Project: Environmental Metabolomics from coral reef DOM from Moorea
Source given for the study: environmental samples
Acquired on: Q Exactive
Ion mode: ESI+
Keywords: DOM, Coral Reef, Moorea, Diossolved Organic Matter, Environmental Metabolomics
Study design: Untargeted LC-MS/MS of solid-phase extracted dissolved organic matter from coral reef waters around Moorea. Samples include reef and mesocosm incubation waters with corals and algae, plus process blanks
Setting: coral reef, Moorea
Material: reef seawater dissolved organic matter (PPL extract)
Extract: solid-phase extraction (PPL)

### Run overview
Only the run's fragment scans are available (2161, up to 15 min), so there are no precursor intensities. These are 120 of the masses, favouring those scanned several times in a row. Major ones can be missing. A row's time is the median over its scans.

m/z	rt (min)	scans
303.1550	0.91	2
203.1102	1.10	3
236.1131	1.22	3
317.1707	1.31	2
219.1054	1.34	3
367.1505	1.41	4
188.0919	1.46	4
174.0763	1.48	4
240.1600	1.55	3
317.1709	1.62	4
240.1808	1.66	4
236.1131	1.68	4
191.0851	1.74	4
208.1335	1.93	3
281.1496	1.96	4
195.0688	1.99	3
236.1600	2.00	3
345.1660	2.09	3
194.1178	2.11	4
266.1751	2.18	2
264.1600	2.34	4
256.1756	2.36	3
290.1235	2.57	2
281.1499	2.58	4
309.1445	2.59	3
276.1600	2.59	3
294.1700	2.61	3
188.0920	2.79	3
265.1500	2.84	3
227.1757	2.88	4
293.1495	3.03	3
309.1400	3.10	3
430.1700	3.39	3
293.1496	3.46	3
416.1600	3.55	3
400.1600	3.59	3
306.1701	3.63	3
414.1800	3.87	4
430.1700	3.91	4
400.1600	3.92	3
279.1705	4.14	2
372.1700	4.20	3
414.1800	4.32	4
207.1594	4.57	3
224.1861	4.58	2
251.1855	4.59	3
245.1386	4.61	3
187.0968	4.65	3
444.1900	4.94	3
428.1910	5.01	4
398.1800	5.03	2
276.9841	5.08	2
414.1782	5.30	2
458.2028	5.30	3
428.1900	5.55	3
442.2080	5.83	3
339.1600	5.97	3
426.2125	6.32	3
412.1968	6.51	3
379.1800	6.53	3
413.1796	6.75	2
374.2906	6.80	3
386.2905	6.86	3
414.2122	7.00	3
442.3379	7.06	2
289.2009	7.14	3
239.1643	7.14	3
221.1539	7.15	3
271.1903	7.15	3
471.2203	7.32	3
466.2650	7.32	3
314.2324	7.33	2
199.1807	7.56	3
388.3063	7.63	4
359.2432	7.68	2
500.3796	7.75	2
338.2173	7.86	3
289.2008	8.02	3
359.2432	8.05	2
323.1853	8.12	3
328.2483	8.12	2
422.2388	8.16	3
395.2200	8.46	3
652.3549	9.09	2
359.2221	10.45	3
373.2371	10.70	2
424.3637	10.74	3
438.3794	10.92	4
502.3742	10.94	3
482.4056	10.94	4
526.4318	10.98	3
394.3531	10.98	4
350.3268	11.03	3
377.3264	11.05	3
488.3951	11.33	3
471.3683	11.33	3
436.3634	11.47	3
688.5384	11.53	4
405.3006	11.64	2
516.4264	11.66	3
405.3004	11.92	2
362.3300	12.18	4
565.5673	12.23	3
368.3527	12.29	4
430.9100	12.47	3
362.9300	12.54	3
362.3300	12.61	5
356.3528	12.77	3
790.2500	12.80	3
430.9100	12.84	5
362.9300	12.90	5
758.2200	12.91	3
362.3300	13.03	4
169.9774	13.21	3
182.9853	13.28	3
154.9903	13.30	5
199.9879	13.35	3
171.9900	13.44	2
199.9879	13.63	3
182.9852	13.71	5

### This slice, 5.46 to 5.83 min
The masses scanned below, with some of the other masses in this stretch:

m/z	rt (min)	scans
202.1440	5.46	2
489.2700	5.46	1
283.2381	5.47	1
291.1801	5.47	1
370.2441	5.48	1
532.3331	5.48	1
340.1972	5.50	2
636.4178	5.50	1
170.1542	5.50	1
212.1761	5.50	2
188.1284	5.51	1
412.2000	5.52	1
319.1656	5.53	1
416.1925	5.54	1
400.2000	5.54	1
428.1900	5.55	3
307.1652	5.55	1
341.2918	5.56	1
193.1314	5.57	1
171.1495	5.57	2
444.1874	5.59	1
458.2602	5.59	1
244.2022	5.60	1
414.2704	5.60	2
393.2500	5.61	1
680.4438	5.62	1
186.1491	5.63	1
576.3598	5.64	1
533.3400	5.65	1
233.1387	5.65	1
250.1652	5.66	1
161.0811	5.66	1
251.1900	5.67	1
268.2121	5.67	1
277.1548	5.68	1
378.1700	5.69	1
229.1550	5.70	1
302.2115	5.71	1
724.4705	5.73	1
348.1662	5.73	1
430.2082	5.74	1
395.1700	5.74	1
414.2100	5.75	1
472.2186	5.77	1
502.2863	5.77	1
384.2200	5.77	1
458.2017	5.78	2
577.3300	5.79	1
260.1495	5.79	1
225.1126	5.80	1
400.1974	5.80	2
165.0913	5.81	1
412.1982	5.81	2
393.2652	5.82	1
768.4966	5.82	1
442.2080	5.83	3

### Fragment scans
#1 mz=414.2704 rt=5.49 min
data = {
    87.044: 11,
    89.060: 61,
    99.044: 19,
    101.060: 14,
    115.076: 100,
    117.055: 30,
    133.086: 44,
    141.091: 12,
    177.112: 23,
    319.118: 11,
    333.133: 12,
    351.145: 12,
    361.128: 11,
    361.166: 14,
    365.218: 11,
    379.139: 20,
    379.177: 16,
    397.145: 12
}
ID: Likely formula C18H36O9 ([M+NH4]+, ion C18H40NO9+). Confidence 0.94.
Chance of each structure for C18H36O9 [M+NH4]+:
C=COCCOCCOCCOCCOCCOCCOCCOCCO, p=20%
something else, p=80%
Peaks:
87.044 = C4H7O2+
89.060 = C4H9O2+
99.044 = C5H7O2+
101.060 = C5H9O2+
115.076 = C6H11O2+
117.055 = C5H9O3+
133.086 = C6H13O3+
141.091 = C8H13O2+
177.112 = C8H17O4+
365.218 = C17H33O8+

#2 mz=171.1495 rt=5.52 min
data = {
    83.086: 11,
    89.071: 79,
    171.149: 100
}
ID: Likely formula C9H18N2O ([M+H]+, ion C9H19N2O+). Confidence 0.93.
Chance of each structure for C9H18N2O [M+H]+:
2-amino-N-cyclohexylpropanamide, CC(N)C(=O)NC1CCCCC1, p=8%
2-(methylamino)-N-(1-methylcyclopentyl)acetamide, CNCC(=O)NC1(C)CCCC1, p=4%
1-Cyclohexyl-3-ethylurea, CCNC(=O)NC1CCCCC1, p=4%
something else, p=84%
Peaks:
83.086 = C6H11+
89.071 = C3H9N2O+
171.149 = C9H19N2O+ precursor

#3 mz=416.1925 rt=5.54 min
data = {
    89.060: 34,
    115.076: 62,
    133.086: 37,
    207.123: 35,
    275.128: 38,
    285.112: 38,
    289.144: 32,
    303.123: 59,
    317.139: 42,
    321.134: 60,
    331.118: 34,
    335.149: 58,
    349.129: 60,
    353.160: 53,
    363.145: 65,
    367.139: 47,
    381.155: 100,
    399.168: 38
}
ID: Likely formula C19H26O9 ([M+NH4]+, ion C19H30NO9+). Confidence 0.94.
Peaks:
89.060 = C4H9O2+
115.076 = C6H11O2+
133.086 = C6H13O3+
207.123 = C9H19O5+
275.128 = C16H19O4+
285.112 = C17H17O4+
289.144 = C17H21O4+
303.123 = C17H19O5+
317.139 = C18H21O5+
321.134 = C17H21O6+
331.118 = C18H19O6+
335.149 = C18H23O6+
349.129 = C18H21O7+
353.160 = C18H25O7+
363.145 = C19H23O7+
367.139 = C18H23O8+
381.155 = C19H25O8+

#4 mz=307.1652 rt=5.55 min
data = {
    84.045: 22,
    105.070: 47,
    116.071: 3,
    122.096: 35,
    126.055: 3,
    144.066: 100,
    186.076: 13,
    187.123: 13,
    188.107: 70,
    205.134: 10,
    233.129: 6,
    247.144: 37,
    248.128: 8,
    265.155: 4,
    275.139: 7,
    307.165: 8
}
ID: Likely formula C16H22N2O4 ([M+H]+, ion C16H23N2O4+). Confidence 0.96. Likely class: Carboxylic acids and derivatives.
Chance of each structure for C16H22N2O4 [M+H]+:
COC(=O)C(CCC(=O)NCCc1ccccc1)NC(C)=O (in silico), p=21%
something else, p=79%
Peaks:
84.045 = C4H6NO+
105.070 = C8H9+
122.096 = C8H12N+
144.066 = C6H10NO3+
186.076 = C8H12NO4+
187.123 = C12H15N2+
188.107 = C12H14NO+
205.134 = C12H17N2O+
233.129 = C13H17N2O2+
247.144 = C14H19N2O2+
248.128 = C14H18NO3+
275.139 = C15H19N2O3+
307.165 = C16H23N2O4+ precursor

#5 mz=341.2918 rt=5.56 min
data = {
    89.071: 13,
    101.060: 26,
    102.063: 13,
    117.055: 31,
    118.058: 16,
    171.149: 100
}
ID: Ion formula probably C18H37N4O2+. Confidence 0.88.
Peaks:
89.071 = C3H9N2O+
101.060 = C5H9O2+
171.149 = C9H19N2O+

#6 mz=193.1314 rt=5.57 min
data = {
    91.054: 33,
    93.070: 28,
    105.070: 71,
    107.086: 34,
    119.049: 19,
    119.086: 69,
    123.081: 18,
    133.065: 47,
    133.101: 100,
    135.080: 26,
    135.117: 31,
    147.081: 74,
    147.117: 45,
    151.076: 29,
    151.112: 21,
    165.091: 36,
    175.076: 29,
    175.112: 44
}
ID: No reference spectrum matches. Formula: undetermined.

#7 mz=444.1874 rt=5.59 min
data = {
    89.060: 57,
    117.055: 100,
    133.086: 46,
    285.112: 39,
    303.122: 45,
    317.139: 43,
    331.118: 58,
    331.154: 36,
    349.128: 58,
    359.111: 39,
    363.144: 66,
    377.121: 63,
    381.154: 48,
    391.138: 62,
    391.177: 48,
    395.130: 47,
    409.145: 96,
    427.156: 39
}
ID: Likely formula C20H26O10 ([M+NH4]+, ion C20H30NO10+). Confidence 0.74.
Peaks:
89.060 = C4H9O2+
117.055 = C5H9O3+
133.086 = C6H13O3+
285.112 = C17H17O4+
303.122 = C17H19O5+
317.139 = C18H21O5+
331.118 = C18H19O6+
331.154 = C19H23O5+
349.128 = C18H21O7+
363.144 = C19H23O7+
381.154 = C19H25O8+
391.138 = C20H23O8+

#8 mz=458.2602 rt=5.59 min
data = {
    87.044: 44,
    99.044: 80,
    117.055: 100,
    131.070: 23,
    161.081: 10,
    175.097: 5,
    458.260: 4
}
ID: Likely formula C19H36O11 ([M+NH4]+, ion C19H40NO11+). Confidence 0.97. Likely class: Carboxylic acids and derivatives.
Chance of each structure for C19H36O11 [M+NH4]+:
COC(=O)CCOCCOCCOCCOCCOCCOCCOCCC(=O)O, p=22%
COC(=O)CCOCCOCCOCCOCCOCCOCCOCC(=O)OC, p=14%
something else, p=64%
Peaks:
87.044 = C4H7O2+
99.044 = C5H7O2+
117.055 = C5H9O3+
131.070 = C6H11O3+
161.081 = C7H13O4+
175.097 = C8H15O4+
458.260 = C19H40NO11+ precursor

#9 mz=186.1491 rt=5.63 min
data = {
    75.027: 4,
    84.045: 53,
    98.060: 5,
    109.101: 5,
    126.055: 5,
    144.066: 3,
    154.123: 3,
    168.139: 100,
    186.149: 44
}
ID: Likely formula C10H19NO2 ([M+H]+, ion C10H20NO2+). Confidence 0.72.
Chance of each structure for C10H19NO2 [M+H]+:
5-[(1R)-1-hydroxyhexyl]pyrrolidin-2-one, CCCCCC(O)C1CCC(=O)N1, p=39%
Atagabalin, CC1CC(CN)(CC(=O)O)CC1C, p=11%
something else, p=50%
Peaks:
84.045 = C4H6NO+
98.060 = C5H8NO+
109.101 = C8H13+
168.139 = C10H18NO+
186.149 = C10H20NO2+ precursor

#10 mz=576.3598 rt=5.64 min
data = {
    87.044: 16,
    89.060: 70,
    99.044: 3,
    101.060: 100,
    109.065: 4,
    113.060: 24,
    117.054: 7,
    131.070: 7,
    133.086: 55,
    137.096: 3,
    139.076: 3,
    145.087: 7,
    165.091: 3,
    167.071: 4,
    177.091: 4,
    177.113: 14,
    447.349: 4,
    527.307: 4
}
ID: Likely formula C25H50O13 ([M+NH4]+, ion C25H54NO13+). Confidence 0.95.
Chance of each structure for C25H50O13 [M+NH4]+:
COC(=O)CCCOCCOCCOCCOCCOCCOCCOCCOCCOCCOCCO (in silico), p=7%
CCOC(=O)CCOCCOCCOCCOCCOCCOCCOCCOCCOCCOCCO, p=5%
COCCOCCOCCOCCOCCOCCOCCOCCOCCOCCOCCC(=O)OC, p=3%
something else, p=85%
Peaks:
87.044 = C4H7O2+
89.060 = C4H9O2+
101.060 = C5H9O2+
113.060 = C6H9O2+
117.054 = C5H9O3+
131.070 = C6H11O3+
133.086 = C6H13O3+
145.087 = C7H13O3+
167.071 = C9H11O3+
177.113 = C8H17O4+
527.307 = C24H47O12+

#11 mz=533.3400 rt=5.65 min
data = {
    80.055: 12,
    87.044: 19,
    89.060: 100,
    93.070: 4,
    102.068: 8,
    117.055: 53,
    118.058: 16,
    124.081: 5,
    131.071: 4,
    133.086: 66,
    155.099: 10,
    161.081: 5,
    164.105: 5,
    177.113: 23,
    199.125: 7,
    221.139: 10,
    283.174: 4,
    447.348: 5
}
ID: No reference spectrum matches. Formula: undetermined. By mass alone: 161.081 C7H13O4+, 133.086 C6H13O3+, 117.055 C5H9O3+, 89.060 C4H9O2+, 87.044 C4H7O2+.

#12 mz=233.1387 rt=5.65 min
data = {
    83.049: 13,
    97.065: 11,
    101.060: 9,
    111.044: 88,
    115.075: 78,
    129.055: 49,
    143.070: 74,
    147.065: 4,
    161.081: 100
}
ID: Likely formula C11H20O5 ([M+H]+, ion C11H21O5+). Confidence 1.00.
Chance of each structure for C11H20O5 [M+H]+:
6-O-(4-hydroxybutyl) 1-O-methyl hexanedioate, COC(=O)CCCCC(=O)OCCCCO, p=24%
7-(4-hydroxybutoxy)-7-oxoheptanoic acid, O=C(O)CCCCCC(=O)OCCCCO, p=16%
neopentyl glycol adipate, CC(C)(CO)COC(=O)CCCCC(=O)O, p=3%
something else, p=57%
Peaks:
83.049 = C5H7O+
97.065 = C6H9O+
101.060 = C5H9O2+
111.044 = C6H7O2+
115.075 = C6H11O2+
129.055 = C6H9O3+
143.070 = C7H11O3+
147.065 = C6H11O4+
161.081 = C7H13O4+

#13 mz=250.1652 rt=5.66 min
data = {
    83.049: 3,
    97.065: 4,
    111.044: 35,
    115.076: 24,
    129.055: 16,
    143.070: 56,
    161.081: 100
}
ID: Comes out with scan 12, and together they fit one molecule, C11H20O5, as [M+H]+ there and [M+NH4]+ here. So this ion is probably C11H24NO5+.
Chance of each structure for C11H20O5 [M+NH4]+:
7-(4-hydroxybutoxy)-7-oxoheptanoic acid, O=C(O)CCCCCC(=O)OCCCCO, p=11%
6-O-(4-hydroxybutyl) 1-O-methyl hexanedioate, COC(=O)CCCCC(=O)OCCCCO, p=8%
something else, p=81%
Peaks:
111.044 = C6H7O2+
115.076 = C6H11O2+
129.055 = C6H9O3+
161.081 = C7H13O4+

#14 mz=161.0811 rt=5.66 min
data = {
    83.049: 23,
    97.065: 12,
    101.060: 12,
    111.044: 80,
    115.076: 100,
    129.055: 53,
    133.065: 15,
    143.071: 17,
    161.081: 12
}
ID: Ion formula C7H13O4+; adduct and structure open. Possibly formed in the source. Confidence 1.00.
Peaks:
83.049 = C5H7O+
97.065 = C6H9O+
101.060 = C5H9O2+
111.044 = C6H7O2+
115.076 = C6H11O2+
129.055 = C6H9O3+
143.071 = C7H11O3+
161.081 = C7H13O4+ precursor

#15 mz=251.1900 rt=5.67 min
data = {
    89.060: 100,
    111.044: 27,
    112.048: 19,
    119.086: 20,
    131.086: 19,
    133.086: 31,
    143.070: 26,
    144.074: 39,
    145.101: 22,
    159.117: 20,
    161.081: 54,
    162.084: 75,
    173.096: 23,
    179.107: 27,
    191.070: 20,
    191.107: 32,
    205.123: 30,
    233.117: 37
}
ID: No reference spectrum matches. Formula: undetermined.

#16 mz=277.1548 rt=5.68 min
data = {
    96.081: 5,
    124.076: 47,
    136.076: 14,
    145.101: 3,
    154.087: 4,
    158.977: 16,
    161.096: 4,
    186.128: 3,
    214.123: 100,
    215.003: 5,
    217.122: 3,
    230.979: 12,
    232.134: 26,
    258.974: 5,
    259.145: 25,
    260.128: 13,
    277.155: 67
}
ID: Ion formula C15H21N2O3+; adduct and structure open. Confidence 0.98.
Peaks:
96.081 = C6H10N+
124.076 = C7H10NO+
136.076 = C8H10NO+
214.123 = C14H16NO+
232.134 = C14H18NO2+
259.145 = C15H19N2O2+
260.128 = C15H18NO3+
277.155 = C15H21N2O3+ precursor

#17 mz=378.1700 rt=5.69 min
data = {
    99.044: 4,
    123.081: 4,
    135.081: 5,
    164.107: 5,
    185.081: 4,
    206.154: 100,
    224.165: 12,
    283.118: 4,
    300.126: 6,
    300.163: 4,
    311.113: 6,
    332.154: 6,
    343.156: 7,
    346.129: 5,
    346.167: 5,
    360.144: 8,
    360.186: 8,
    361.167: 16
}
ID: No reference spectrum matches. Ranked ion formulas (unconfirmed): C23H24NO4+ 0.65; C15H28N3O6S+ 0.09. Assuming C23H24NO4+: peaks explained: 185.081 C9H13O4+, 164.107 C10H14NO+, 135.081 C9H11O+, 123.081 C8H11O+, 99.044 C5H7O2+.

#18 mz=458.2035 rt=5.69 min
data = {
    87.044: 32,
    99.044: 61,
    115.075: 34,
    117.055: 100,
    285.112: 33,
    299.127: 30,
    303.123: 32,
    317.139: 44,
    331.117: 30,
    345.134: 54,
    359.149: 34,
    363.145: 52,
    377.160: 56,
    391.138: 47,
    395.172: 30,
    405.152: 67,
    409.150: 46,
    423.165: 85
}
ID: Likely formula C21H28O10 ([M+NH4]+, ion C21H32NO10+). Confidence 0.97.
Peaks:
87.044 = C4H7O2+
99.044 = C5H7O2+
115.075 = C6H11O2+
117.055 = C5H9O3+
299.127 = C18H19O4+
317.139 = C18H21O5+
331.117 = C18H19O6+
345.134 = C19H21O6+
359.149 = C20H23O6+
363.145 = C19H23O7+
377.160 = C20H25O7+
409.150 = C20H25O9+
423.165 = C21H27O9+

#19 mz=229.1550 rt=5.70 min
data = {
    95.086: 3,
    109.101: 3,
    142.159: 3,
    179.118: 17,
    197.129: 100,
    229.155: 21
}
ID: Likely formula C11H20N2O3 ([M+H]+, ion C11H21N2O3+). Confidence 0.99. Likely class: Fatty Acyls.
Chance of each structure for C11H20N2O3 [M+H]+:
Desthiobiotin methyl ester, COC(=O)CCCCCC1NC(=O)NC1C, p=46%
something else, p=54%
Peaks:
179.118 = C10H15N2O+
197.129 = C10H17N2O2+
229.155 = C11H21N2O3+ precursor

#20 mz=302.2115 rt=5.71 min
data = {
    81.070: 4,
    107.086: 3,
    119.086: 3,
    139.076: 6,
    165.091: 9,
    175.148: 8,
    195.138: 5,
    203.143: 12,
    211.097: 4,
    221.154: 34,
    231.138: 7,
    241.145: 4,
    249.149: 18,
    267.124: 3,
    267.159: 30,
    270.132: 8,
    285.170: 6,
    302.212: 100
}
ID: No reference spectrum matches. Formula: undetermined. By mass alone: 165.091 C10H13O2+, 139.076 C8H11O2+, 119.086 C9H11+, 107.086 C8H11+, 81.070 C6H9+.

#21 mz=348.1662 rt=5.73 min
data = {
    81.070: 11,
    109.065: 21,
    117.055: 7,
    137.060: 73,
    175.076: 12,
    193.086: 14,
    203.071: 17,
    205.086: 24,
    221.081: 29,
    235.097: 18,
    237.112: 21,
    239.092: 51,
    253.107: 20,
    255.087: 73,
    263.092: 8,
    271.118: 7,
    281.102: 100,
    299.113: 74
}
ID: Likely formula C15H22O8 ([M+NH4]+, ion C15H26NO8+). Confidence 0.97.
Peaks:
81.070 = C6H9+
109.065 = C7H9O+
117.055 = C5H9O3+
137.060 = C8H9O2+
175.076 = C11H11O2+
203.071 = C12H11O3+
205.086 = C12H13O3+
221.081 = C12H13O4+
235.097 = C13H15O4+
237.112 = C13H17O4+
239.092 = C12H15O5+
253.107 = C13H17O5+
255.087 = C12H15O6+
263.092 = C14H15O5+
271.118 = C13H19O6+
281.102 = C14H17O6+
299.113 = C14H19O7+

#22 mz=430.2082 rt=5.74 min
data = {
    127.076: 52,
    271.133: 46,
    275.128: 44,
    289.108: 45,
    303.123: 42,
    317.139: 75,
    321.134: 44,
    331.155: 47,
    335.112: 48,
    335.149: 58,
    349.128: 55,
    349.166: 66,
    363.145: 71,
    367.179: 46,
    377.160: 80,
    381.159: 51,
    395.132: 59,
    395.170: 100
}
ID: Likely formula C20H28O9 ([M+NH4]+, ion C20H32NO9+). Confidence 0.97.
Peaks:
127.076 = C7H11O2+
271.133 = C17H19O3+
303.123 = C17H19O5+
317.139 = C18H21O5+
321.134 = C17H21O6+
331.155 = C19H23O5+
335.112 = C17H19O7+
335.149 = C18H23O6+
349.128 = C18H21O7+
349.166 = C19H25O6+
363.145 = C19H23O7+
377.160 = C20H25O7+
395.170 = C20H27O8+

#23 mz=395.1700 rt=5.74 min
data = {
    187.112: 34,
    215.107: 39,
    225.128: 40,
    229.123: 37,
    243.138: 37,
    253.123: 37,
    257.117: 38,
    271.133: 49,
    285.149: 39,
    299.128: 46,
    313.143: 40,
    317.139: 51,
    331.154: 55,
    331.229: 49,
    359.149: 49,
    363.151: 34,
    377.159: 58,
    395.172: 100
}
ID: Comes out with scan 22, and together they fit one molecule, C20H28O9, as [M+NH4]+ there and [M+H-H2O]+ here. So this ion is probably C20H27O8+.
Peaks:
187.112 = C13H15O+
215.107 = C14H15O2+
225.128 = C16H17O+
229.123 = C15H17O2+
243.138 = C16H19O2+
253.123 = C17H17O2+
257.117 = C16H17O3+
271.133 = C17H19O3+
285.149 = C18H21O3+
299.128 = C18H19O4+
313.143 = C19H21O4+
317.139 = C18H21O5+
331.154 = C19H23O5+
359.149 = C20H23O6+
377.159 = C20H25O7+
395.172 = C20H27O8+ precursor

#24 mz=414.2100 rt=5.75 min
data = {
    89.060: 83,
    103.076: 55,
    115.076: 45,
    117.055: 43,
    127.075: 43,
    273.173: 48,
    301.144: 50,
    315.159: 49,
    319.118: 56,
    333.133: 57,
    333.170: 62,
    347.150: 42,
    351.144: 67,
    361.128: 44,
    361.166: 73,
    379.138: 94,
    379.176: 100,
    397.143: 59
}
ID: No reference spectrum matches. Formula: undetermined. By mass alone: 127.075 C7H11O2+, 117.055 C5H9O3+, 115.076 C6H11O2+, 103.076 C5H11O2+, 89.060 C4H9O2+.

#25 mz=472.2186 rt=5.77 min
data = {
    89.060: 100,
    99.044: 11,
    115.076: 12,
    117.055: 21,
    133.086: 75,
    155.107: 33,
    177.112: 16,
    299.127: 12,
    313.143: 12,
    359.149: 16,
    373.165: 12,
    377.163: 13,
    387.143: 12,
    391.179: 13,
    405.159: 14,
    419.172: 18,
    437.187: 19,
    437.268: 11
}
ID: Likely formula C22H30O10 ([M+NH4]+, ion C22H34NO10+). Confidence 0.86.
Peaks:
89.060 = C4H9O2+
99.044 = C5H7O2+
115.076 = C6H11O2+
117.055 = C5H9O3+
133.086 = C6H13O3+
155.107 = C9H15O2+
177.112 = C8H17O4+
313.143 = C19H21O4+
359.149 = C20H23O6+
373.165 = C21H25O6+
419.172 = C22H27O8+

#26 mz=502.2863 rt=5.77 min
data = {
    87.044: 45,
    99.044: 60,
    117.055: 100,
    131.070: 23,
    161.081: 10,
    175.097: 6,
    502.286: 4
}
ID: Likely formula C21H40O12 ([M+NH4]+, ion C21H44NO12+). Confidence 0.99.
Chance of each structure for C21H40O12 [M+NH4]+:
COC(=O)CCOCCOCCOCCOCCOCCOCCOCCOCCC(=O)O, p=28%
COC(=O)CCOCCOCCOCCOCCOCCOCCOCCOCC(=O)OC, p=14%
CC(=O)OCCOCCOCCOCCOCCOCCOCCOCCOCCC(=O)O, p=6%
something else, p=52%
Peaks:
87.044 = C4H7O2+
99.044 = C5H7O2+
117.055 = C5H9O3+
131.070 = C6H11O3+
161.081 = C7H13O4+
175.097 = C8H15O4+
502.286 = C21H44NO12+ precursor

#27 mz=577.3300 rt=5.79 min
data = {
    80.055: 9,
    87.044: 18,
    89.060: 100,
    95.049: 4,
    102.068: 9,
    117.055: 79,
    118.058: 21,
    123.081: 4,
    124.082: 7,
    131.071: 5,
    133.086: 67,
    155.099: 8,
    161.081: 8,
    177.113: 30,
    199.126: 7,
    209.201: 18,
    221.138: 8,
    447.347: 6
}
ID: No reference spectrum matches. Formula: undetermined. By mass alone: 161.081 C7H13O4+, 133.086 C6H13O3+, 131.071 C6H11O3+, 117.055 C5H9O3+, 89.060 C4H9O2+, 87.044 C4H7O2+.

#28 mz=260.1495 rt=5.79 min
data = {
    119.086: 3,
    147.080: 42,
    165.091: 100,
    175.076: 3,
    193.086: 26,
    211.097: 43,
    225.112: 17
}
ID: Ion formula C12H22NO5+; adduct and structure open. Confidence 1.00.
Peaks:
147.080 = C10H11O+
165.091 = C10H13O2+
193.086 = C11H13O3+
211.097 = C11H15O4+
225.112 = C12H17O4+

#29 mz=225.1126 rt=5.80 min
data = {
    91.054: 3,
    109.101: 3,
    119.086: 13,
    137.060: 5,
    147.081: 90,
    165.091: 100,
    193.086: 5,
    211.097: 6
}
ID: Ion formula C12H17O4+; adduct and structure open. Confidence 1.00.
Peaks:
119.086 = C9H11+
137.060 = C8H9O2+
147.081 = C10H11O+
165.091 = C10H13O2+
193.086 = C11H13O3+
211.097 = C11H15O4+

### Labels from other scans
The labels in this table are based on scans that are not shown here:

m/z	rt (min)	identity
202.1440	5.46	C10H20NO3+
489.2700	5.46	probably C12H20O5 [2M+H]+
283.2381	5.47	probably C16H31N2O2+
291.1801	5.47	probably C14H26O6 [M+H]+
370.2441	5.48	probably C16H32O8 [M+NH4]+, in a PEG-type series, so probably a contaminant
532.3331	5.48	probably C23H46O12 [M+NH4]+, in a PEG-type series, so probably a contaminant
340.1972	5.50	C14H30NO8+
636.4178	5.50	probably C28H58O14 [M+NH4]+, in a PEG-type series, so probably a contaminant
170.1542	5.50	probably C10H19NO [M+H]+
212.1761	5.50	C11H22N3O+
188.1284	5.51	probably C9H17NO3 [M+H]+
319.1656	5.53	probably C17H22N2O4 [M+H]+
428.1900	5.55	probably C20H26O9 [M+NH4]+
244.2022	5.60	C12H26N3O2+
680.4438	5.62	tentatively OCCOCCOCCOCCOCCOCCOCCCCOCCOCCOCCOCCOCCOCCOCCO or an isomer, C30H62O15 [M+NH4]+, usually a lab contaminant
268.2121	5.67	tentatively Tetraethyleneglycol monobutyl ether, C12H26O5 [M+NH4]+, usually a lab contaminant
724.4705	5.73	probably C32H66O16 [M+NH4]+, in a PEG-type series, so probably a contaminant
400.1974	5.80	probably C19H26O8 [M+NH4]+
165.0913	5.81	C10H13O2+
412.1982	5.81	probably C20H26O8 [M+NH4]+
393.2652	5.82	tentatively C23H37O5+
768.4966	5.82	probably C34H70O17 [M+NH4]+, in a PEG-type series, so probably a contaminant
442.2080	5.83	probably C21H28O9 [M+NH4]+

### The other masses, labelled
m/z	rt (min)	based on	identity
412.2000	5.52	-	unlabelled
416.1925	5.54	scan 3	probably C19H26O9 [M+NH4]+
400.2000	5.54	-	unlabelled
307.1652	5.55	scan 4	probably C16H22N2O4 [M+H]+
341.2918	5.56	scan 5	tentatively C18H37N4O2+
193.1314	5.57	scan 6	unlabelled
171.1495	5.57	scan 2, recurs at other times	probably C9H18N2O [M+H]+ (perhaps background, or a peak's tail)
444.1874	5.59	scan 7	probably C20H26O10 [M+NH4]+
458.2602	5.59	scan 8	probably C19H36O11 [M+NH4]+, in a PEG-type series, so probably a contaminant
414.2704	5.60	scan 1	probably C18H36O9 [M+NH4]+, in a PEG-type series, so probably a contaminant
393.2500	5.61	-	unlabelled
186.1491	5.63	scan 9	probably C10H19NO2 [M+H]+
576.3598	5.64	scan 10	probably C25H50O13 [M+NH4]+, in a PEG-type series, so probably a contaminant
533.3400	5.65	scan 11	unlabelled
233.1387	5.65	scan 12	probably C11H20O5 [M+H]+
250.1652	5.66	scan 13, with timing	probably [M+NH4]+ of the molecule that gives 233.1387 (C11H20O5)
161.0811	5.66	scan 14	C7H13O4+
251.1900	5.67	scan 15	unlabelled
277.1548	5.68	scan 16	C15H21N2O3+
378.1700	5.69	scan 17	unlabelled
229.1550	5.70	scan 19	probably C11H20N2O3 [M+H]+
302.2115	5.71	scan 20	unlabelled
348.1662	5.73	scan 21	probably C15H22O8 [M+NH4]+
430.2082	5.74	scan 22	probably C20H28O9 [M+NH4]+
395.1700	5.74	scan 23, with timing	probably [M+H-H2O]+ of the molecule that gives 430.2082 (C20H28O9)
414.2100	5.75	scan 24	unlabelled
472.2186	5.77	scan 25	probably C22H30O10 [M+NH4]+
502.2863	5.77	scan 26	probably C21H40O12 [M+NH4]+, in a PEG-type series, so probably a contaminant
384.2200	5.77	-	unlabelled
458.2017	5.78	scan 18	probably C21H28O10 [M+NH4]+
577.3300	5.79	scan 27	unlabelled
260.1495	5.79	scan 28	C12H22NO5+
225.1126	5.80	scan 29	C12H17O4+

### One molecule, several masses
- At 5.65 min, 2 masses probably come from one molecule, C11H20O5: 233.1387 [M+H]+ and 250.1652 [M+NH4]+.
- At 5.74 min, 2 masses probably come from one molecule, C20H28O9: 430.2082 [M+NH4]+ and 395.1700 [M+H-H2O]+.